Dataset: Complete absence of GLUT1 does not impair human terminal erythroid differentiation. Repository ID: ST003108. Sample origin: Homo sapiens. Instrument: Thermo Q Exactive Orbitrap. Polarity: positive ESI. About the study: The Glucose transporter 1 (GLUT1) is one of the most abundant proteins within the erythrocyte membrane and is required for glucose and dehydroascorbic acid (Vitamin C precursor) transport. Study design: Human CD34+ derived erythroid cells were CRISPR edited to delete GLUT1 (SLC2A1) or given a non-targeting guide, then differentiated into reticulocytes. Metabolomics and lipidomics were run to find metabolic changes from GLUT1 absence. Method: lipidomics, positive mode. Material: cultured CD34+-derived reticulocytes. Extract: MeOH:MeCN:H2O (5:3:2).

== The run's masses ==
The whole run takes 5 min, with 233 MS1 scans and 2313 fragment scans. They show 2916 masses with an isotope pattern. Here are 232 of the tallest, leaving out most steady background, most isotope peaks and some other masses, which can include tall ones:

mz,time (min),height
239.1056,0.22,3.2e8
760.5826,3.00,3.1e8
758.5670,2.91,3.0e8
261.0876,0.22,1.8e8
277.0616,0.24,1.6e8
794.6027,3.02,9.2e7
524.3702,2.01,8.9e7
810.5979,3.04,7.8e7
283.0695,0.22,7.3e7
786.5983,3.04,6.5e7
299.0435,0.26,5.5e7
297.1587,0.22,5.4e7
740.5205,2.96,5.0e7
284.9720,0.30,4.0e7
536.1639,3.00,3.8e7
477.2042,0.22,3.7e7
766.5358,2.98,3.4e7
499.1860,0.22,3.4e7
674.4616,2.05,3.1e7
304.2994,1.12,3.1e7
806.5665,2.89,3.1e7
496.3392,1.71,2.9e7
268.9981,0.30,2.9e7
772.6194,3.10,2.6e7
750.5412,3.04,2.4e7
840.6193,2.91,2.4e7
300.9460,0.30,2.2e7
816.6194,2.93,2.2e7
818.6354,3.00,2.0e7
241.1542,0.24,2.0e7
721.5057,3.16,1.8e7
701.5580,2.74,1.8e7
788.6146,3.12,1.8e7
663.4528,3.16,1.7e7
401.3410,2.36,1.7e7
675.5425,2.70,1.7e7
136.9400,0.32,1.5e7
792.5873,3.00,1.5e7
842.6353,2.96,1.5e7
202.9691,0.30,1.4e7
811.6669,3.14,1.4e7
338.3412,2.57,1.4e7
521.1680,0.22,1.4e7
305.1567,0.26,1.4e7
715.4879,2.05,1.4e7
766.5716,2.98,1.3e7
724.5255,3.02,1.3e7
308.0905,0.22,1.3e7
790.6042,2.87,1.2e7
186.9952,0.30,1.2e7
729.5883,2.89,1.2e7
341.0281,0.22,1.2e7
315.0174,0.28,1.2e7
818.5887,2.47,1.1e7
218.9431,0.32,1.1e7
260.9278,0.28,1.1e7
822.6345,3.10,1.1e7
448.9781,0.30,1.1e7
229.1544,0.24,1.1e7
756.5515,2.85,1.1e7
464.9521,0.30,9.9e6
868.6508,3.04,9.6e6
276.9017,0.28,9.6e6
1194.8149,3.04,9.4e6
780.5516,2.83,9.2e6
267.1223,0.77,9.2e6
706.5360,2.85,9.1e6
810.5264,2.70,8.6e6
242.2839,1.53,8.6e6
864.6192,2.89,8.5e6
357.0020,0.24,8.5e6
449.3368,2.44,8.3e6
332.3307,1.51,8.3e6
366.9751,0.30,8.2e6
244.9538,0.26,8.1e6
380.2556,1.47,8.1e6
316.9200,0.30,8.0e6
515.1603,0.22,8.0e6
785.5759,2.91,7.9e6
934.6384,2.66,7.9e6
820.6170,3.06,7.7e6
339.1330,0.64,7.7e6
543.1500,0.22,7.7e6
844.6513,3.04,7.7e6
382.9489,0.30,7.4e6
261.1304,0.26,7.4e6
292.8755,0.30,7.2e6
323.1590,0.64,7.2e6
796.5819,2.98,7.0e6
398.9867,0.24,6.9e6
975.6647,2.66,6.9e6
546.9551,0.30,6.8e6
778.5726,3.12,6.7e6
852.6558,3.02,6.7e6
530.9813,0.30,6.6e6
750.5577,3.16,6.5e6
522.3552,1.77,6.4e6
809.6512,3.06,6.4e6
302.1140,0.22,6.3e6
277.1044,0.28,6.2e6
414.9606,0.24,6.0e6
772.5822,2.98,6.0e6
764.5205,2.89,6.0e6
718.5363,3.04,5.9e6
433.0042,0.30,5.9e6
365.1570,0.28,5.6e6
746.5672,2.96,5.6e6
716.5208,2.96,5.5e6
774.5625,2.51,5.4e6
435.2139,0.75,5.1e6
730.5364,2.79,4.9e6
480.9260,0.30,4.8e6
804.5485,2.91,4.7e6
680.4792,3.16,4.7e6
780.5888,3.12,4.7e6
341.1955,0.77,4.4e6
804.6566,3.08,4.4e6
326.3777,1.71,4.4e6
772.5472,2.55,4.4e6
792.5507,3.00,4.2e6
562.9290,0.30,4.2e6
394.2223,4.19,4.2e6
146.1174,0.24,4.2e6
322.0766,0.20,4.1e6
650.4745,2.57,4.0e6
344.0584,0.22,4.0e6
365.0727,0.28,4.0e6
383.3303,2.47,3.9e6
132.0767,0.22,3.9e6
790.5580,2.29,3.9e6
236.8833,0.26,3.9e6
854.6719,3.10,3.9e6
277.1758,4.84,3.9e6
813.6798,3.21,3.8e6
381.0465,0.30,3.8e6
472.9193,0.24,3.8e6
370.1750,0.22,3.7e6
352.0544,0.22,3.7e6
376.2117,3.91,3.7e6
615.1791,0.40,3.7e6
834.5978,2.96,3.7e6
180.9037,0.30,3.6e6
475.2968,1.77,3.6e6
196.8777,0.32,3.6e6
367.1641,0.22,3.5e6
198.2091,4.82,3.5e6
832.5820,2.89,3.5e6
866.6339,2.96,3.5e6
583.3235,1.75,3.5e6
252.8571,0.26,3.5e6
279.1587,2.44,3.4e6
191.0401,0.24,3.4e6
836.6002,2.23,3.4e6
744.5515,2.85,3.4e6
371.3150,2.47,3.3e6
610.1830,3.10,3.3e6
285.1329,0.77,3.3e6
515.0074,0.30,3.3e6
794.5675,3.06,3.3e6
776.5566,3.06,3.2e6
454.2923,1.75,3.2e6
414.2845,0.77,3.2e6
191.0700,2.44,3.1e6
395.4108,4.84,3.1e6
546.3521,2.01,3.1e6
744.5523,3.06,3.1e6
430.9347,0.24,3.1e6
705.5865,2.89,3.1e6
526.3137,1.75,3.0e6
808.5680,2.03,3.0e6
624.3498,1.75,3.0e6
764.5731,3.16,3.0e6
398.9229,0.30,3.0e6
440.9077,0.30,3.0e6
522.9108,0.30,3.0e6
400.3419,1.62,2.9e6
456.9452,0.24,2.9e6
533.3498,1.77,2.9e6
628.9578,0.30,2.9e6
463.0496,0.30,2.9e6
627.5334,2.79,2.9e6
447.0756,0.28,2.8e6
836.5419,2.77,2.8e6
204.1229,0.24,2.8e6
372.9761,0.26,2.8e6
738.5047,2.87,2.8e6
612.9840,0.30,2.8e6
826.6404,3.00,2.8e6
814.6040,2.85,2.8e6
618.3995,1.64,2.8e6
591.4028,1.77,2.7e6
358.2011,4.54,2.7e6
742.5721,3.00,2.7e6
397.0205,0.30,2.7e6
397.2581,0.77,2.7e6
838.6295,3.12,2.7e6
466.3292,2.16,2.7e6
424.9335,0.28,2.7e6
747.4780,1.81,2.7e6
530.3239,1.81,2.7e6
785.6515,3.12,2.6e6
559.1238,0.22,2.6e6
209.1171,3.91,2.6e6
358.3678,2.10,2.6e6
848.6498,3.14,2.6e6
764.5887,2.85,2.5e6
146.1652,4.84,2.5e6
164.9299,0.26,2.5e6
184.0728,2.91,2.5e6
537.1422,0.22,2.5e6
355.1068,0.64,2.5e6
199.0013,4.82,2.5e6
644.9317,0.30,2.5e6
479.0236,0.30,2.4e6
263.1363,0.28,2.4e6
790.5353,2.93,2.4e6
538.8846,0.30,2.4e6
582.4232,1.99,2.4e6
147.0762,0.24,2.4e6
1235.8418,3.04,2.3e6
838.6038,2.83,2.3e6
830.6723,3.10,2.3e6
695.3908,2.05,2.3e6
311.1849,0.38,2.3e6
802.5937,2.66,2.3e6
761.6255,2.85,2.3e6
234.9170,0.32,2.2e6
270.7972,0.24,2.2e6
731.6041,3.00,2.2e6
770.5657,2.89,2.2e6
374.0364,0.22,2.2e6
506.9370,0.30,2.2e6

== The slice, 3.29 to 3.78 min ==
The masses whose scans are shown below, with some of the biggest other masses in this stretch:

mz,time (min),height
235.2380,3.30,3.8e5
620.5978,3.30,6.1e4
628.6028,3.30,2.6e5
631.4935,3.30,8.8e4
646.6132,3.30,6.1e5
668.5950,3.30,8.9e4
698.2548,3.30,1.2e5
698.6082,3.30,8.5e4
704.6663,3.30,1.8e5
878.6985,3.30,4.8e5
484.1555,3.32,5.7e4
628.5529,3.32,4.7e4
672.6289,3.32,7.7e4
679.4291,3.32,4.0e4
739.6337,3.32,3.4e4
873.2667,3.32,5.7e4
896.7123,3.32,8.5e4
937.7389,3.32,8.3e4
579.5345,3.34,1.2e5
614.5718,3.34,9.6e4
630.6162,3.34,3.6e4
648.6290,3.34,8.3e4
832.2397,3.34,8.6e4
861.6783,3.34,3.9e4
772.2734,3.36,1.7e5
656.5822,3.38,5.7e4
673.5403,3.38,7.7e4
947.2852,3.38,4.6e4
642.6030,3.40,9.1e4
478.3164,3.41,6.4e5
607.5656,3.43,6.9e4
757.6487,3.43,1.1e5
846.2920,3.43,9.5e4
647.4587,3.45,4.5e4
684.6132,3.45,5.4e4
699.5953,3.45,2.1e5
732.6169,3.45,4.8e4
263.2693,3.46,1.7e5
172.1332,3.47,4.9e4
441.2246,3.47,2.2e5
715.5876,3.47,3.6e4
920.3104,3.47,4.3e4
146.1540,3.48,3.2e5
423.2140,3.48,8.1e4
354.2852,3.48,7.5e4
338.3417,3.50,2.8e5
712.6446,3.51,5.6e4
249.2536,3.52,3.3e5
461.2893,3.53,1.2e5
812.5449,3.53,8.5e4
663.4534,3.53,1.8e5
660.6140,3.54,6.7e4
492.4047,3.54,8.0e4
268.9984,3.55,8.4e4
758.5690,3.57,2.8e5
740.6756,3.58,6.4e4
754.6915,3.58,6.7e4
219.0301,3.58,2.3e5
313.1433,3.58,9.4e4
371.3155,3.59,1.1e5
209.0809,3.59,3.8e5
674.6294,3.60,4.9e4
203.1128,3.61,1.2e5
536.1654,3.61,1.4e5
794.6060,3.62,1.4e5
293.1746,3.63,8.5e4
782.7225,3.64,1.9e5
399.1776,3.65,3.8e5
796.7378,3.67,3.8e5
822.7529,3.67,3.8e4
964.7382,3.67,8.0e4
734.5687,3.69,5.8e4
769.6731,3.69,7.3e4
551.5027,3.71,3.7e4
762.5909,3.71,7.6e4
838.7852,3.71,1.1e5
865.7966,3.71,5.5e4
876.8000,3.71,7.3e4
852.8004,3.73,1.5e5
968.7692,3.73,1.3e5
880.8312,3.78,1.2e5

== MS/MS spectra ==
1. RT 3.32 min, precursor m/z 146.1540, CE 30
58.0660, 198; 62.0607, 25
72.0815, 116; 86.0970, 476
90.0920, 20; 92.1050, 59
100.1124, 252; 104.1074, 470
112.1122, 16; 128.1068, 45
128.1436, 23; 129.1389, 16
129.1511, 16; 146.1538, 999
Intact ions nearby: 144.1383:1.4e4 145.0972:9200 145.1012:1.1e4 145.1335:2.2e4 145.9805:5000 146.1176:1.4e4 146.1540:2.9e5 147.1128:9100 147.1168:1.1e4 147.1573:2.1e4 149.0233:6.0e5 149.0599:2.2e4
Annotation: Likely formula C8H19NO ([M+H]+, ion C8H20NO+). Likely class: Organonitrogen compounds.
Chance of each structure for C8H19NO [M+H]+: 31% N-ethyl-N-propylpropan-1-amine oxide, CCC[N+]([O-])(CC)CCC | 6% CCCC[N+](C)([O-])CCC (in silico) | 63% none of these

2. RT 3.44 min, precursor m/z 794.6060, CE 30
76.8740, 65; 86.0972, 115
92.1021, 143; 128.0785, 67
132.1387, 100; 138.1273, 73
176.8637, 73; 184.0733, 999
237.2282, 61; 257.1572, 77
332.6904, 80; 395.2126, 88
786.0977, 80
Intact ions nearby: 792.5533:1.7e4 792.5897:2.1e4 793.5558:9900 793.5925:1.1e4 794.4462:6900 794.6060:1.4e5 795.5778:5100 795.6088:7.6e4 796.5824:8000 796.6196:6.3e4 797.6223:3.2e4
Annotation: Lipid: PC O-38:5 (C46H84NO7P, [M+H]+).

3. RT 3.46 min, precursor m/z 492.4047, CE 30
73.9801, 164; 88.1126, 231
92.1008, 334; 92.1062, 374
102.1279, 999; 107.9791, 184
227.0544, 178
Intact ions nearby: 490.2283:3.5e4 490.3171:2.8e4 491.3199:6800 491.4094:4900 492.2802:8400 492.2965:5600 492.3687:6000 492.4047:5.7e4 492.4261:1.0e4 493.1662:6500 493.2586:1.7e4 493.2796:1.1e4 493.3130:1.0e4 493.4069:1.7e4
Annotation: Ion formula probably C30H54NO4+. Some main peaks are unassigned, so the spectrum may be mixed.

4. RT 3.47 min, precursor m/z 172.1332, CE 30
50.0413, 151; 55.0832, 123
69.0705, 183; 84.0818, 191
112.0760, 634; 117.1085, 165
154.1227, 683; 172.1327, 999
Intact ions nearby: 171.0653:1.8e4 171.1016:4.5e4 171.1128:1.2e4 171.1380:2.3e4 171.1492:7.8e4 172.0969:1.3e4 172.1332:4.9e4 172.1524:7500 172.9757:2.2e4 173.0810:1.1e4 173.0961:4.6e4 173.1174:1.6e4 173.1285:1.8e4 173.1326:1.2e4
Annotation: Losses from the precursor: H2O to 154.1227. Likely formula C9H17NO2 ([M+H]+, ion C9H18NO2+).

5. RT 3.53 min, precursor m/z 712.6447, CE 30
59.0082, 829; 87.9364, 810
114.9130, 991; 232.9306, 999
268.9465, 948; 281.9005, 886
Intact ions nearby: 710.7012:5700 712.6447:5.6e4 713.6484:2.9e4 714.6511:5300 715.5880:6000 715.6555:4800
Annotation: Ion formula probably C43H86NO6+. This scan alone may not settle the call. Some main peaks are unassigned, so the spectrum may be mixed.

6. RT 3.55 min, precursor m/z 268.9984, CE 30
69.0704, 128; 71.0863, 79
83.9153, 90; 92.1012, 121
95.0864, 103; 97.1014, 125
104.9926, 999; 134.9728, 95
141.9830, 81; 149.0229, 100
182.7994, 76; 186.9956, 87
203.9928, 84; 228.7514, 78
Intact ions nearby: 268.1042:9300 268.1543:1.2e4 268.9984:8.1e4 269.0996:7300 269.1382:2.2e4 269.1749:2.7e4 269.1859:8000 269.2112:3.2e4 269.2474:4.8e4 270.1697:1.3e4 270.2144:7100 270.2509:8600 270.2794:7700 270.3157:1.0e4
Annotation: Reads as salt cluster ion (C6H9O6Na4+). This scan alone may not settle the call. The spectrum may be mixed.

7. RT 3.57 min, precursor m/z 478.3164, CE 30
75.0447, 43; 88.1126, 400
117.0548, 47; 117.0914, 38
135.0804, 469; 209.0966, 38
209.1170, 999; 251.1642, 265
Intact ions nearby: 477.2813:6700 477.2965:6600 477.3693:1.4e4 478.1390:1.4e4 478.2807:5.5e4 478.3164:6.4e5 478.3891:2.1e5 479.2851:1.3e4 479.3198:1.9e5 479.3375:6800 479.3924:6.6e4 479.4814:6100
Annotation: Ion formula probably C27H44NO6+. Likely class: Benzene and substituted derivatives.

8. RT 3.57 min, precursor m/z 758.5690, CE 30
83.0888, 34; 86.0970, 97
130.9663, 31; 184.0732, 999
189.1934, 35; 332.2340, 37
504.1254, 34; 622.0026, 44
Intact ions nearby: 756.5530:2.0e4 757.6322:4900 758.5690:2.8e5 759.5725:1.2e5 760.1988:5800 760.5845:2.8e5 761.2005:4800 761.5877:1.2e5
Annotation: Level 3: PC 34:2 | C42H80NO8P | [M+H]+.

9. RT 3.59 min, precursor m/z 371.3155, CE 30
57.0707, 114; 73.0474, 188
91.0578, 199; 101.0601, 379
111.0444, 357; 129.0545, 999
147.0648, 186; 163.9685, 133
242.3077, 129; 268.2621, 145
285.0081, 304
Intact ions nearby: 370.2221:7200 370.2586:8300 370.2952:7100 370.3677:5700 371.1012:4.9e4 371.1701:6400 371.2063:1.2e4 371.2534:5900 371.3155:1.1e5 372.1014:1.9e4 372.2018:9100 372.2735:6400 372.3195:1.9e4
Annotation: Ion formula C22H43O4+; adduct and structure open. This scan alone may not settle the call.

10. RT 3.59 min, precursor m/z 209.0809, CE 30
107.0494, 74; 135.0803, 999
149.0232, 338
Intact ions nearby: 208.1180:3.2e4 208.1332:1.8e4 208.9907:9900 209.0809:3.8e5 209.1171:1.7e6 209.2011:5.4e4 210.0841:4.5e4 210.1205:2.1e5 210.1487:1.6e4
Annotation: Losses from the precursor: C2H2O3 to 135.0803. Likely formula C11H12O4 ([M+H]+, ion C11H13O4+). The spectrum may be mixed.

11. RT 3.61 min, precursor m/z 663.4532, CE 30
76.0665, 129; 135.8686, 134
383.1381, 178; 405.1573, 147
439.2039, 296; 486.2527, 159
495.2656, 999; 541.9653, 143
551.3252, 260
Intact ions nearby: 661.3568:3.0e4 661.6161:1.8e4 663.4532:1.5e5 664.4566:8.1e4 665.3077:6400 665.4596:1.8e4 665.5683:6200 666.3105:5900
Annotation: Tentatively Tris(2,4-di-tert-butylphenyl)phosphate, CC(C)(C)c1ccc(OP(=O)(Oc2ccc(C(C)(C)C)cc2C(C)(C)C)Oc2ccc(C(C)(C)C)cc2C(C)(C)C)c(C(C)(C)C)c1 (C42H63O4P, [M+H]+). This scan alone may not settle the call.
Chance of each structure for C42H63O4P [M+H]+: 63% Tris(2,4-di-tert-butylphenyl)phosphate, CC(C)(C)c1ccc(OP(=O)(Oc2ccc(C(C)(C)C)cc2C(C)(C)C)Oc2ccc(C(C)(C)C)cc2C(C)(C)C)c(C(C)(C)C)c1 | 3% tris(2,5-ditert-butylphenyl) phosphate, CC(C)(C)c1ccc(C(C)(C)C)c(OP(=O)(Oc2cc(C(C)(C)C)ccc2C(C)(C)C)Oc2cc(C(C)(C)C)ccc2C(C)(C)C)c1 | 34% none of these

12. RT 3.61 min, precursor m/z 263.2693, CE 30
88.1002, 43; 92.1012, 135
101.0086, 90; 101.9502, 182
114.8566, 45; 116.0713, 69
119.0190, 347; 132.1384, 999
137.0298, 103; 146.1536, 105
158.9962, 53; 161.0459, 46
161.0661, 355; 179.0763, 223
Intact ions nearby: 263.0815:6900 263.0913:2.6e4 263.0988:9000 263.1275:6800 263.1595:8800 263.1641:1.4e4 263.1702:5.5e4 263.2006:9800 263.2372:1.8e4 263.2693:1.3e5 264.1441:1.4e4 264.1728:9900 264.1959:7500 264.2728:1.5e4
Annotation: Ion formula probably C14H35N2O2+. Some main peaks are unassigned, so the spectrum may be mixed. The spectrum may be mixed.

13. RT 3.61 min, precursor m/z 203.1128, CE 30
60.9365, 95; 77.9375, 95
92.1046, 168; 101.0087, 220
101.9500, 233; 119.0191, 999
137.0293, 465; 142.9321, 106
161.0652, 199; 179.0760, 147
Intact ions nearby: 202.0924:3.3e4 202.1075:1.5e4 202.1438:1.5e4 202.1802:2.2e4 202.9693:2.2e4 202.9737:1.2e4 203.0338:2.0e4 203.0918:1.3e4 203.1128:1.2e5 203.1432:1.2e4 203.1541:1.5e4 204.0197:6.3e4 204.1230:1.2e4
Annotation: Reads as magnesium adduct ion (MgC8H19O4+). The spectrum may be mixed.

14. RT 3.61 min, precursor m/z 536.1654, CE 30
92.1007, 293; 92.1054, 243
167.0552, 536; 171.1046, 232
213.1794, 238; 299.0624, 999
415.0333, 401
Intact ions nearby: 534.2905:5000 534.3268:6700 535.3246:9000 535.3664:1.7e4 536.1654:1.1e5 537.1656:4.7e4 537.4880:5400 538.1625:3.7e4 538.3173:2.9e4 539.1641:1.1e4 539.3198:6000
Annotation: Reads as siloxane background ion.

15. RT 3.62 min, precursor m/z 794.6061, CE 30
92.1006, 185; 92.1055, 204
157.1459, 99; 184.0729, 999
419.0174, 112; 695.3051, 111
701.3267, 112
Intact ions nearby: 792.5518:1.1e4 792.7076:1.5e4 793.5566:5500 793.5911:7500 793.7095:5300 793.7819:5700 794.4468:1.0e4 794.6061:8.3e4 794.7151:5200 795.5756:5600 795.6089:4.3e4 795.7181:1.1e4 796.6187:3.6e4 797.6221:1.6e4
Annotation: Level 3: PC O-38:5 | C46H84NO7P | [M+H]+.

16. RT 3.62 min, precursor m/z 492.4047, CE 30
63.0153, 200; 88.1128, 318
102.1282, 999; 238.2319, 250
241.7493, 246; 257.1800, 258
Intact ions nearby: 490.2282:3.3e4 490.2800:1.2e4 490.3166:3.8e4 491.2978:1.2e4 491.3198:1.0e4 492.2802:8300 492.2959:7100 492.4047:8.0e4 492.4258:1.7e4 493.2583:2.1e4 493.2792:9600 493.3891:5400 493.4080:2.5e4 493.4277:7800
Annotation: Ion formula probably C30H54NO4+.

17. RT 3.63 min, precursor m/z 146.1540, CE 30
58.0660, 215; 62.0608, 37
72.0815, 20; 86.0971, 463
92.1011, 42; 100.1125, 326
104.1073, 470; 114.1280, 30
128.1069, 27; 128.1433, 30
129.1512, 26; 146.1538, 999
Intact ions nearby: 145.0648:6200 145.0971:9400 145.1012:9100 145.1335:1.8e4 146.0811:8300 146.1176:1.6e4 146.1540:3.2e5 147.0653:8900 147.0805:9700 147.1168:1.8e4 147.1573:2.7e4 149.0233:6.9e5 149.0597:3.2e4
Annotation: Likely formula C8H19NO ([M+H]+, ion C8H20NO+). Likely class: Organonitrogen compounds.
Chance of each structure for C8H19NO [M+H]+: 31% N-ethyl-N-propylpropan-1-amine oxide, CCC[N+]([O-])(CC)CCC | 6% CCCC[N+](C)([O-])CCC (in silico) | 63% none of these

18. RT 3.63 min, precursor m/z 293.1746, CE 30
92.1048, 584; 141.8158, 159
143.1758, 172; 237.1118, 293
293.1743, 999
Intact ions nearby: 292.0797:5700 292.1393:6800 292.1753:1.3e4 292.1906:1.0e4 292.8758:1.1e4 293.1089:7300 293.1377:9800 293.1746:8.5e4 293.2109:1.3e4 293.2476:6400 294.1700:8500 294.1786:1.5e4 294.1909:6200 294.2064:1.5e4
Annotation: Losses from the precursor: C4H8 to 237.1118. Ion formula probably C17H25O4+. This scan alone may not settle the call.

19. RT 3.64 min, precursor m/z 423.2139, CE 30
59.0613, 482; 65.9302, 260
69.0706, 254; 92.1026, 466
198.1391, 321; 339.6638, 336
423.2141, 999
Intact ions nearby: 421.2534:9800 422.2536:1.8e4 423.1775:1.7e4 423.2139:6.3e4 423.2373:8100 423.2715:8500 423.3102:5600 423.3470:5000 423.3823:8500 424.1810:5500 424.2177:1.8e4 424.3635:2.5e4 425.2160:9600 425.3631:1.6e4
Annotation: Ion formula C24H32NaO5+; adduct and structure open. Another ion of the same compound would help confirm this.

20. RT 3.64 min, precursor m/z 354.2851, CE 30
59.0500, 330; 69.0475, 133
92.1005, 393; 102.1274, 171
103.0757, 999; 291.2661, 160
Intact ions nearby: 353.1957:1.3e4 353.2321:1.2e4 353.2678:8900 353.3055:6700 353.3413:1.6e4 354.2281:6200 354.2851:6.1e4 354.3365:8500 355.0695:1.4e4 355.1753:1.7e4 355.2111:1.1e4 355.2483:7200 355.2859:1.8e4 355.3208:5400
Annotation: Ion formula probably C17H40NO6+. Likely class: Organooxygen compounds.
Chance of each structure for C17H36O6 [M+NH4]+: 13% CCCCCCOCCOCCOCCOCCOCCOC | 3% 1,7-bis[2-(2-methoxyethoxy)ethoxy]heptane, COCCOCCOCCCCCCCOCCOCCOC | 84% none of these

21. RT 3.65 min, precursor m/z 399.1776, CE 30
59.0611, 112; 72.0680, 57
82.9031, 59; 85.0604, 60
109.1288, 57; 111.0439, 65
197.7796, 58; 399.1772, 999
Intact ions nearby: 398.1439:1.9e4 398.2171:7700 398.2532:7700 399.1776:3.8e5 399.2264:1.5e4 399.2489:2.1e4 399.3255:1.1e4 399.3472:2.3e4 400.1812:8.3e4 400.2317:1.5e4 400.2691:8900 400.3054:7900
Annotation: Ion formula C21H28NaO6+; adduct and structure open. Another ion of the same compound would help confirm this.

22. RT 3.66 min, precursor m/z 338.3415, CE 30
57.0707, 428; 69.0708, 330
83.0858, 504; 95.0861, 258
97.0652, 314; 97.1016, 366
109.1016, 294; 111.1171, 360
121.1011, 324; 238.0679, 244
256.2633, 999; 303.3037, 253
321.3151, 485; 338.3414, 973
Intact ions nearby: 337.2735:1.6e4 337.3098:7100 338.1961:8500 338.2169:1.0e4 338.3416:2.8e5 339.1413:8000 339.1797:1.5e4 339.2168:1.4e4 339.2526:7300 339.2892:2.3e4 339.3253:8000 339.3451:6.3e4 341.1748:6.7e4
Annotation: Losses from the precursor: NH3 to 321.3151. A weak lead: FA 22:1 amide, C22H43NO, [M+H]+.

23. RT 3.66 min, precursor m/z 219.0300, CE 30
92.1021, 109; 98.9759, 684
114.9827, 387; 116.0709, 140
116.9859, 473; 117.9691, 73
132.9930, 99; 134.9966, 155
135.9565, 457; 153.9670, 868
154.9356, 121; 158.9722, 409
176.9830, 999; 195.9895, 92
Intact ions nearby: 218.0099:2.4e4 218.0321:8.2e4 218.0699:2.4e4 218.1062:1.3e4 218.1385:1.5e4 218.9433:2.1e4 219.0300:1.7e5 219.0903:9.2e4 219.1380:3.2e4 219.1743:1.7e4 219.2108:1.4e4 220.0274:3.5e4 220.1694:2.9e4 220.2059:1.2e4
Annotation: Reads as inorganic or metal-containing ion. The spectrum may be mixed.

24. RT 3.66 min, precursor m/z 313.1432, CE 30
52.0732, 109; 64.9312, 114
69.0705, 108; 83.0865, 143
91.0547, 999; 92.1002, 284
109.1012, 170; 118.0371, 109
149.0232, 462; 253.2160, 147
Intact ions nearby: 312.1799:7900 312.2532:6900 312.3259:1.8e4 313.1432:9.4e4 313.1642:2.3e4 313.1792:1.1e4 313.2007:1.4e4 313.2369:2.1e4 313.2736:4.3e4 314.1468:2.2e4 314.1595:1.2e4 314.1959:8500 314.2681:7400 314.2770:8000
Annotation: Likely Benzyl butyl phthalate, CCCCOC(=O)c1ccccc1C(=O)OCc1ccccc1 or a close isomer (C19H20O4, [M+H]+). Likely class: Benzene and substituted derivatives. The spectrum may be mixed.

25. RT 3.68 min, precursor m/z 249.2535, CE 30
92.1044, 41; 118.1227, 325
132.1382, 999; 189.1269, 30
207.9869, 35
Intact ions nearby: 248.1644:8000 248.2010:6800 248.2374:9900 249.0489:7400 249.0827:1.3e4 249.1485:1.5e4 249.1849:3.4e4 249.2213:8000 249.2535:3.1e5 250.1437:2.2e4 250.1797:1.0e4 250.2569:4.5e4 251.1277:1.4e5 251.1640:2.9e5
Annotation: Unassigned.

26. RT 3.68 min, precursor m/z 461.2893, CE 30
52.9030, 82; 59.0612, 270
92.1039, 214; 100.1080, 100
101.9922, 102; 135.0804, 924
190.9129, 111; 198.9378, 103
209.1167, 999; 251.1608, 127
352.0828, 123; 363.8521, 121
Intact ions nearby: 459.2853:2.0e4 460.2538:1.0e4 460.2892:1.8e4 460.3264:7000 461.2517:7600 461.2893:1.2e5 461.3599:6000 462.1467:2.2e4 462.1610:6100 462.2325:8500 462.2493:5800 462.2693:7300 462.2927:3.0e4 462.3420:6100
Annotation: Ion formula probably C27H41O6+. Another ion of the same compound would help confirm this.

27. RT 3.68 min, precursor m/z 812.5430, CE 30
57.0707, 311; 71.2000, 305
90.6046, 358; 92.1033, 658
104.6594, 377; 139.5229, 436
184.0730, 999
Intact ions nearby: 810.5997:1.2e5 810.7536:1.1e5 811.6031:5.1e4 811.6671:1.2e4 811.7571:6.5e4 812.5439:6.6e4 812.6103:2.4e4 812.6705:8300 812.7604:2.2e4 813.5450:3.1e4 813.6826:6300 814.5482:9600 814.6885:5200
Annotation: Likely formula C44H78NO10P ([M+H]+, ion C44H79NO10P+). Some main peaks are unassigned, so the spectrum may be mixed.

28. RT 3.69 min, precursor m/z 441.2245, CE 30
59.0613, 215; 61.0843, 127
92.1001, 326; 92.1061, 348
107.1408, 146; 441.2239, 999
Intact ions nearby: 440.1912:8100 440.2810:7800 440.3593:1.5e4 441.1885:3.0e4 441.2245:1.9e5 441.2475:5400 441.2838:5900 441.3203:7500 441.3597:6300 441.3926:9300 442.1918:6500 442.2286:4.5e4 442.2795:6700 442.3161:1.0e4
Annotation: Ion formula C24H34NaO6+; adduct and structure open. Another ion of the same compound would help confirm this. Some main peaks are unassigned, so the spectrum may be mixed.

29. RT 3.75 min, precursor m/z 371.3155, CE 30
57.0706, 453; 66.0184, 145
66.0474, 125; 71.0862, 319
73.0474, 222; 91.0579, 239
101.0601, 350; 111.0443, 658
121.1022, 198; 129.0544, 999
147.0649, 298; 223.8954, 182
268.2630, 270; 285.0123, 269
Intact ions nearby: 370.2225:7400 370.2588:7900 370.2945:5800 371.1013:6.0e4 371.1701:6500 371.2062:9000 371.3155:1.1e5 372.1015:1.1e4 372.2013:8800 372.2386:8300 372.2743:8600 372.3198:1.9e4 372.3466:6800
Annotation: Tentatively Di(2-ethylhexyl) adipate, CCCCC(CC)COC(=O)CCCCC(=O)OCC(CC)CCCC (C22H42O4, [M+H]+). Likely class: Fatty Acyls.
Chance of each structure for C22H42O4 [M+H]+: 56% Di(2-ethylhexyl) adipate, CCCCC(CC)COC(=O)CCCCC(=O)OCC(CC)CCCC | 9% Dioctyl adipate, CCCCCCCCOC(=O)CCCCC(=O)OCCCCCCCC | 3% 1-O-decyl 6-O-(3-methylpentyl) hexanedioate, CCCCCCCCCCOC(=O)CCCCC(=O)OCCC(C)CC | 32% none of these

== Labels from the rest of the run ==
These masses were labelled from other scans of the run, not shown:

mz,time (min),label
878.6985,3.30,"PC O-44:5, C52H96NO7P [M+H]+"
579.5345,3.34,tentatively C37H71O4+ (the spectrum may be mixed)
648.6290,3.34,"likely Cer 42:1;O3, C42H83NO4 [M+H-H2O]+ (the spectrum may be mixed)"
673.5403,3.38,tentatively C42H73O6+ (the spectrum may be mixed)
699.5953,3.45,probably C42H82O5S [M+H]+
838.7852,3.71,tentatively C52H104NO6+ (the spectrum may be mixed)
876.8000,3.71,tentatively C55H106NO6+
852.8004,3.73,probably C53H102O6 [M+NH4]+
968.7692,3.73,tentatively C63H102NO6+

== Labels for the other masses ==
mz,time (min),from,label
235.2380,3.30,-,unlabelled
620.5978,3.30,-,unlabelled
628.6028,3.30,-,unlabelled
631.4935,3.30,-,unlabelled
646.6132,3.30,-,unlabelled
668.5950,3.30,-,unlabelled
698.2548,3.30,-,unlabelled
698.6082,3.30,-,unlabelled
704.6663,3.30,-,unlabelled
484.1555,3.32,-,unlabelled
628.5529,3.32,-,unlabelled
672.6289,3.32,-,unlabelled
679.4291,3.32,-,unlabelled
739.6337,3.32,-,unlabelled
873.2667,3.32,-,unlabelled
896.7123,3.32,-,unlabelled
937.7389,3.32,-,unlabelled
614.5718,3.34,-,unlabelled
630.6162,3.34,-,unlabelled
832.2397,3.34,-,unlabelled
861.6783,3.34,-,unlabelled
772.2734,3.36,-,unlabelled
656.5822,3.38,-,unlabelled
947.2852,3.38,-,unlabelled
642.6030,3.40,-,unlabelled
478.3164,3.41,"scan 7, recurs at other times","tentatively C27H44NO6+ (perhaps background, or a peak's tail)"
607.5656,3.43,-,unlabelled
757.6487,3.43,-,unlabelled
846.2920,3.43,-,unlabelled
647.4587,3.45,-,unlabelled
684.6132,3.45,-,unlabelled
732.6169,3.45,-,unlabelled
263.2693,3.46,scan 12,tentatively C14H35N2O2+ (the spectrum may be mixed)
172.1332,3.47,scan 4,probably C9H17NO2 [M+H]+
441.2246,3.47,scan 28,probably C24H34NaO6+ (the spectrum may be mixed)
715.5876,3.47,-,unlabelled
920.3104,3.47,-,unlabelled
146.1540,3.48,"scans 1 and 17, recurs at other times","probably C8H19NO [M+H]+ (perhaps background, or a peak's tail)"
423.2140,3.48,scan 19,probably C24H32NaO5+
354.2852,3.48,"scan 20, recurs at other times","tentatively C17H40NO6+ (perhaps background, or a peak's tail)"
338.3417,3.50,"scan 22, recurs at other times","tentatively FA 22:1 amide, C22H43NO [M+H]+, usually a lab contaminant (perhaps background, or a peak's tail)"
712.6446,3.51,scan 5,tentatively C43H86NO6+ (the spectrum may be mixed)
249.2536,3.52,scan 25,unlabelled
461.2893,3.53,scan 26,tentatively C27H41O6+
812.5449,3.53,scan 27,probably C44H78NO10P [M+H]+ (the spectrum may be mixed)
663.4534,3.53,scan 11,"tentatively Tris(2,4-di-tert-butylphenyl)phosphate, C42H63O4P [M+H]+, usually a lab contaminant"
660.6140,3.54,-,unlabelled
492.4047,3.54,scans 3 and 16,tentatively C30H54NO4+ (the spectrum may be mixed)
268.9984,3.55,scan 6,probably a salt cluster ion
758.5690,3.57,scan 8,"PC 34:2, C42H80NO8P [M+H]+"
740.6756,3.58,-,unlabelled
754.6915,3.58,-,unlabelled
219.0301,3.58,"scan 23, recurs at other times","probably an inorganic or metal-containing ion (perhaps background, or a peak's tail)"
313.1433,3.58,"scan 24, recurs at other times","likely Benzyl butyl phthalate or an isomer, C19H20O4 [M+H]+ (the spectrum may be mixed), usually a lab contaminant (perhaps background, or a peak's tail)"
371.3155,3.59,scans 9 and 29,"tentatively Di(2-ethylhexyl) adipate, C22H42O4 [M+H]+, usually a lab contaminant"
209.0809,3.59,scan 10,probably C11H12O4 [M+H]+ (the spectrum may be mixed)
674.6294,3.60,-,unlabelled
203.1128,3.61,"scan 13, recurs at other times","probably a magnesium adduct ion (perhaps background, or a peak's tail)"
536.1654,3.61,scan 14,probably a siloxane background ion
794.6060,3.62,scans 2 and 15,"PC O-38:5, C46H84NO7P [M+H]+"
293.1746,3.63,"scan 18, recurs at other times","tentatively C17H25O4+ (perhaps background, or a peak's tail)"
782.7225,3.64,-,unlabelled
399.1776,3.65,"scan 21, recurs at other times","probably C21H28NaO6+ (perhaps background, or a peak's tail)"
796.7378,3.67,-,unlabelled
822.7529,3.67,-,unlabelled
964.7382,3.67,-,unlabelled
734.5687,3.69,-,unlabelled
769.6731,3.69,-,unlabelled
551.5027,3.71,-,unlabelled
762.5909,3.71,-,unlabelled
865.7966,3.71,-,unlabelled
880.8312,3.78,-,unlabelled